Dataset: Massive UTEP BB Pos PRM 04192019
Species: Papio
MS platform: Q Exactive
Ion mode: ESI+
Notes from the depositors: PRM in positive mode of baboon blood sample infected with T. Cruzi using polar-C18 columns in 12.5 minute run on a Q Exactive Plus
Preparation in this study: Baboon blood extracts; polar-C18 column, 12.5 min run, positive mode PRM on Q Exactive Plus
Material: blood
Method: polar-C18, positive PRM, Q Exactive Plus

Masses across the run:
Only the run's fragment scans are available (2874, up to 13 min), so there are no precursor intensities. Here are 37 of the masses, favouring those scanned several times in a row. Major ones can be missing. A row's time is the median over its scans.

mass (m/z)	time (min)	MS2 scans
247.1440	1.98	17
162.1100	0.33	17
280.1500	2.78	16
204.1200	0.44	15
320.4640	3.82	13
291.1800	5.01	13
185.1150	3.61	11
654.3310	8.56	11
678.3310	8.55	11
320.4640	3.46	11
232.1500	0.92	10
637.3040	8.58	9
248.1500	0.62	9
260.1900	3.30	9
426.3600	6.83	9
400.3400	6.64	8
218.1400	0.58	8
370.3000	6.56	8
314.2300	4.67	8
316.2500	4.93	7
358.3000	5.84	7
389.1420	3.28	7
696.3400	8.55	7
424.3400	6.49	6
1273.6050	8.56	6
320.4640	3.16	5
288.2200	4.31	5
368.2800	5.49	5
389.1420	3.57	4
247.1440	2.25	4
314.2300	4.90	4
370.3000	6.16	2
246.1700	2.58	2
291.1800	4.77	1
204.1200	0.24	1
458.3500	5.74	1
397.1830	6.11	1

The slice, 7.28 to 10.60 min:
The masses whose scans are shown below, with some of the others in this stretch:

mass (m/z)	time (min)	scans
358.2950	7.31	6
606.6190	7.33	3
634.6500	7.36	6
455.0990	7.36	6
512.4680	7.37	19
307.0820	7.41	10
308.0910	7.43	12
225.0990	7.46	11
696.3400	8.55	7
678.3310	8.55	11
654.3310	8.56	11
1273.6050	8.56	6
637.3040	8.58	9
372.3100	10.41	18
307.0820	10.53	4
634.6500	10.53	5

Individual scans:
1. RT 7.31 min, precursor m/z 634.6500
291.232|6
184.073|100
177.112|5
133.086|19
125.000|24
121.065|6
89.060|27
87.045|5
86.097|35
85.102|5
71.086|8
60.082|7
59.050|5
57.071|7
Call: Fragments with one fitting formula: 89.060 C4H9O2+, 87.045 C4H7O2+, 86.097 C5H12N+, 85.102 C6H13+, 71.086 C5H11+, 60.082 C3H10N+, 57.071 C4H9+. Often a marker: 89.060 (polyethylene glycol unit); isomers are possible. No formula scored well. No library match.

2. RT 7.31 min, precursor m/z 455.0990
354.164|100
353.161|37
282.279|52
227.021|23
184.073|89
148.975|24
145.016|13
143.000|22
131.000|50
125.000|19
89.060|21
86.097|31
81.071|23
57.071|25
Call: Fragments with one fitting formula: 89.060 C4H9O2+, 86.097 C5H12N+, 81.071 C6H9+, 57.071 C4H9+. Often a marker: 89.060 (polyethylene glycol unit); isomers are possible. No formula scored well. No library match.

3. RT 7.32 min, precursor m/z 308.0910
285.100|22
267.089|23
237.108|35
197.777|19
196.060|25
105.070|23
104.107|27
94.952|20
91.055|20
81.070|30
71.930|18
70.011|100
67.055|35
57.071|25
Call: Fragments with one fitting formula: 104.107 C5H14NO+, 91.055 C7H7+, 81.070 C6H9+, 67.055 C5H7+, 57.071 C4H9+. Often a marker: 104.107 (choline), 91.055 (benzyl or tropylium); isomers are possible. No formula scored well. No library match.

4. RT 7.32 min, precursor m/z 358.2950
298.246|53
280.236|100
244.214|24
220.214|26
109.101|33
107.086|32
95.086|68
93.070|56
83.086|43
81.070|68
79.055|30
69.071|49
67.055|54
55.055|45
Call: Ion formula probably C20H40NO4+. Confidence 0.77.
Assigned peaks: 55.055: C4H7+; 67.055: C5H7+; 69.071: C5H9+; 79.055: C6H7+; 81.070: C6H9+; 83.086: C6H11+; 93.070: C7H9+; 95.086: C7H11+; 107.086: C8H11+; 109.101: C8H13+

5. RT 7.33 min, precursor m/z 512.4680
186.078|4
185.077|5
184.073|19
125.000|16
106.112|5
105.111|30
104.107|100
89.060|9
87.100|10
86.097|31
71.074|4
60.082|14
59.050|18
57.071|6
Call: Fragments with one fitting formula: 104.107 C5H14NO+, 89.060 C4H9O2+, 86.097 C5H12N+, 60.082 C3H10N+, 59.050 C3H7O+, 57.071 C4H9+. Often a marker: 104.107 (choline); isomers are possible. No formula scored well. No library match.

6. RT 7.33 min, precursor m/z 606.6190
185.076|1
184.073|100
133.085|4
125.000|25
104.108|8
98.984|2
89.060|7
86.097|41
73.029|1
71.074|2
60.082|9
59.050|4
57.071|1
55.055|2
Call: Fragments with one fitting formula: 104.108 C5H14NO+, 89.060 C4H9O2+, 86.097 C5H12N+, 60.082 C3H10N+. No formula scored well. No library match.

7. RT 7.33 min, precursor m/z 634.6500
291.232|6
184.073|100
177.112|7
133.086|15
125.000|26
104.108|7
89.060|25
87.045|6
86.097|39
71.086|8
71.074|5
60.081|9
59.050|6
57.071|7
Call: Fragments with one fitting formula: 104.108 C5H14NO+, 89.060 C4H9O2+, 87.045 C4H7O2+, 86.097 C5H12N+, 71.086 C5H11+, 60.081 C3H10N+, 59.050 C3H7O+, 57.071 C4H9+. Often a marker: 89.060 (polyethylene glycol unit); isomers are possible. No formula scored well. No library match.

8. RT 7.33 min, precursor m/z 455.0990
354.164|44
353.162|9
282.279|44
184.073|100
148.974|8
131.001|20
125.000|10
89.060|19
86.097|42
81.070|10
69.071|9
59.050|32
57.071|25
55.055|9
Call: Fragments with one fitting formula: 89.060 C4H9O2+, 86.097 C5H12N+, 81.070 C6H9+, 69.071 C5H9+, 59.050 C3H7O+, 57.071 C4H9+, 55.055 C4H7+. Often a marker: 89.060 (polyethylene glycol unit); isomers are possible. No formula scored well. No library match.

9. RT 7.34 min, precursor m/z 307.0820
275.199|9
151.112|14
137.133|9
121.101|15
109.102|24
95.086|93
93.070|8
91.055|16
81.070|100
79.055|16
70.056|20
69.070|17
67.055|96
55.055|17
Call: Ion formula probably C16H11N4O3+. This spectrum alone may not be enough to confirm it.

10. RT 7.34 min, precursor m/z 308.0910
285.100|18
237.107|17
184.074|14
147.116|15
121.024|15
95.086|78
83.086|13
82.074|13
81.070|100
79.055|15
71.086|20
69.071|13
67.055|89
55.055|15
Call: Ranked ion formulas (unconfirmed): C18H14NO4+ 0.67; C10H18N3O6S+ 0.14. Assuming C18H14NO4+: fragments: 79.055 C6H7+, 67.055 C5H7+, 55.055 C4H7+. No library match.

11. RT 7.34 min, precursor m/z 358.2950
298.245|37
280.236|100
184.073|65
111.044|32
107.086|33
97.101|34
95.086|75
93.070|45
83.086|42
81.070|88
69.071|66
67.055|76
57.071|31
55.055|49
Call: Fragments with one fitting formula: 107.086 C8H11+, 97.101 C7H13+, 95.086 C7H11+, 93.070 C7H9+, 83.086 C6H11+, 81.070 C6H9+, 69.071 C5H9+, 67.055 C5H7+, 57.071 C4H9+, 55.055 C4H7+. No formula scored well. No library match.

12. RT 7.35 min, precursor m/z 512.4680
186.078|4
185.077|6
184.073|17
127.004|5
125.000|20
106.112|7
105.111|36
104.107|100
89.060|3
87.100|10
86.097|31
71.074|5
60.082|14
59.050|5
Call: Fragments with one fitting formula: 104.107 C5H14NO+, 86.097 C5H12N+, 60.082 C3H10N+, 59.050 C3H7O+. Often a marker: 104.107 (choline); isomers are possible. No formula scored well. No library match.

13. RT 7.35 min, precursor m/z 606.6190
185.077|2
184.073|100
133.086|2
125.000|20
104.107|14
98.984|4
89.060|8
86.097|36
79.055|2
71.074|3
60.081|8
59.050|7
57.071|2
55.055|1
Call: Fragments with one fitting formula: 104.107 C5H14NO+, 89.060 C4H9O2+, 86.097 C5H12N+, 60.081 C3H10N+, 59.050 C3H7O+. No formula scored well. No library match.

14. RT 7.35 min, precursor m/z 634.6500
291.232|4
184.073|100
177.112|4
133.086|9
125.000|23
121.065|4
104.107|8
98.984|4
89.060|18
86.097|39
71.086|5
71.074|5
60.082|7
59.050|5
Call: Fragments with one fitting formula: 104.107 C5H14NO+, 89.060 C4H9O2+, 86.097 C5H12N+, 71.086 C5H11+, 60.082 C3H10N+. Often a marker: 89.060 (polyethylene glycol unit); isomers are possible. No formula scored well. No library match.

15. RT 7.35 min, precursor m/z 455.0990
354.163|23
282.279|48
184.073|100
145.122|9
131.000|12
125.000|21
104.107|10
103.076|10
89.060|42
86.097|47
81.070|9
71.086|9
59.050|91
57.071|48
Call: Fragments with one fitting formula: 104.107 C5H14NO+, 89.060 C4H9O2+, 86.097 C5H12N+, 81.070 C6H9+, 71.086 C5H11+, 59.050 C3H7O+, 57.071 C4H9+. Often a marker: 89.060 (polyethylene glycol unit); isomers are possible. No formula scored well. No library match.

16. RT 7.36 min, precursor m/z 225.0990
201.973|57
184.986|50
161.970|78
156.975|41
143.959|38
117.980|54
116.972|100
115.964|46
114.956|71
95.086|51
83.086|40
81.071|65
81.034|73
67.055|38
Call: Likely inorganic or metal-containing ion. This scan alone may not settle the call. Confidence 0.78.

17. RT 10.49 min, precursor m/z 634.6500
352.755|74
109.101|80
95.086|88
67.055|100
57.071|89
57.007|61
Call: Ion formula probably C42H84NO2+. Confidence 0.68.
Assigned peaks: 57.071: C4H9+; 67.055: C5H7+; 95.086: C7H11+; 109.101: C8H13+

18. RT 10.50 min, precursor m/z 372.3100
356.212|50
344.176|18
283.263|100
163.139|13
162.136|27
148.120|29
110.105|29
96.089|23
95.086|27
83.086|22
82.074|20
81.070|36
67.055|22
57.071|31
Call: Ion formula probably C21H42NO4+. This scan alone may not settle the call. Confidence 0.85.
Assigned peaks: 57.071: C4H9+; 67.055: C5H7+; 81.070: C6H9+; 83.086: C6H11+; 95.086: C7H11+; 283.263: C18H35O2+

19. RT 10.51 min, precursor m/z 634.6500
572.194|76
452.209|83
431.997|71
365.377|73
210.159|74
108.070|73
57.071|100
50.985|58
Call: Ion formula probably C42H84NO2+.

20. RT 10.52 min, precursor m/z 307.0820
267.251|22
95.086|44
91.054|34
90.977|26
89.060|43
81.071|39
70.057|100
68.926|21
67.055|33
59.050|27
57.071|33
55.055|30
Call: Ion formula probably C16H11N4O3+. This spectrum alone may not be enough to confirm it.

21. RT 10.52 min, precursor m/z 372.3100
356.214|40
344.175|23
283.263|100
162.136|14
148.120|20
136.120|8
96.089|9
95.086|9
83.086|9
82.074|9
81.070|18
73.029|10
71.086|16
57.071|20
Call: Ion formula probably C21H42NO4+. Confidence 0.63.
Assigned peaks: 57.071: C4H9+; 71.086: C5H11+; 73.029: C3H5O2+; 81.070: C6H9+; 83.086: C6H11+; 95.086: C7H11+; 283.263: C18H35O2+

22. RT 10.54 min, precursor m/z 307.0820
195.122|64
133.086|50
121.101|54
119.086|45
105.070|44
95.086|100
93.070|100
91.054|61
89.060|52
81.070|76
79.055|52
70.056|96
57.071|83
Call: Ion formula probably C16H11N4O3+. This spectrum alone may not be enough to confirm it.

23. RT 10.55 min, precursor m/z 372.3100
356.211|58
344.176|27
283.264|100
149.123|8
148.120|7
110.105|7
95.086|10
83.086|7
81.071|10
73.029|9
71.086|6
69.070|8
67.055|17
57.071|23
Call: Ion formula probably C21H42NO4+. Confidence 0.63.
Assigned peaks: 57.071: C4H9+; 67.055: C5H7+; 69.070: C5H9+; 71.086: C5H11+; 73.029: C3H5O2+; 81.071: C6H9+; 83.086: C6H11+; 95.086: C7H11+; 283.264: C18H35O2+

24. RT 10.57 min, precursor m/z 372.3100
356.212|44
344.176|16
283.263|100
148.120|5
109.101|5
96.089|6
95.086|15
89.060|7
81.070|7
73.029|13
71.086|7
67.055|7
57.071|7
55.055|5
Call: Ion formula probably C21H42NO4+. Confidence 0.63.
Assigned peaks: 55.055: C4H7+; 57.071: C4H9+; 67.055: C5H7+; 71.086: C5H11+; 73.029: C3H5O2+; 81.070: C6H9+; 95.086: C7H11+; 109.101: C8H13+; 283.263: C18H35O2+

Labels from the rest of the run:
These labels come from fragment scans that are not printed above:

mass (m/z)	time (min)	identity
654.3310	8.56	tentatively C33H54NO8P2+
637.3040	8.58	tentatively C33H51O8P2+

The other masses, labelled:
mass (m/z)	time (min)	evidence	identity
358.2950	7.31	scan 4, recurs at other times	tentatively C20H40NO4+ (perhaps background, or a peak's tail)
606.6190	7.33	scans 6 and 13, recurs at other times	not assigned (perhaps background, or a peak's tail)
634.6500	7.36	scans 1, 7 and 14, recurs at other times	not assigned (perhaps background, or a peak's tail)
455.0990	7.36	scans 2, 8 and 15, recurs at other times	not assigned (perhaps background, or a peak's tail)
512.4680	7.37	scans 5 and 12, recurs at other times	not assigned (perhaps background, or a peak's tail)
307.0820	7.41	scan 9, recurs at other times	tentatively C16H11N4O3+ (perhaps background, or a peak's tail)
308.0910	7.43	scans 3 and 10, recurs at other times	not assigned (perhaps background, or a peak's tail)
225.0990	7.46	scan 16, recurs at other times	probably an inorganic or metal-containing ion (perhaps background, or a peak's tail)
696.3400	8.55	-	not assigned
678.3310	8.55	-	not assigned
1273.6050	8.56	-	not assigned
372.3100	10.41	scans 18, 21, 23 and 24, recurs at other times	tentatively C21H42NO4+ (perhaps background, or a peak's tail)
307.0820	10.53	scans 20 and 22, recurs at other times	tentatively C16H11N4O3+ (perhaps background, or a peak's tail)
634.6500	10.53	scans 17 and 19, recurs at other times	tentatively C42H84NO2+ (perhaps background, or a peak's tail)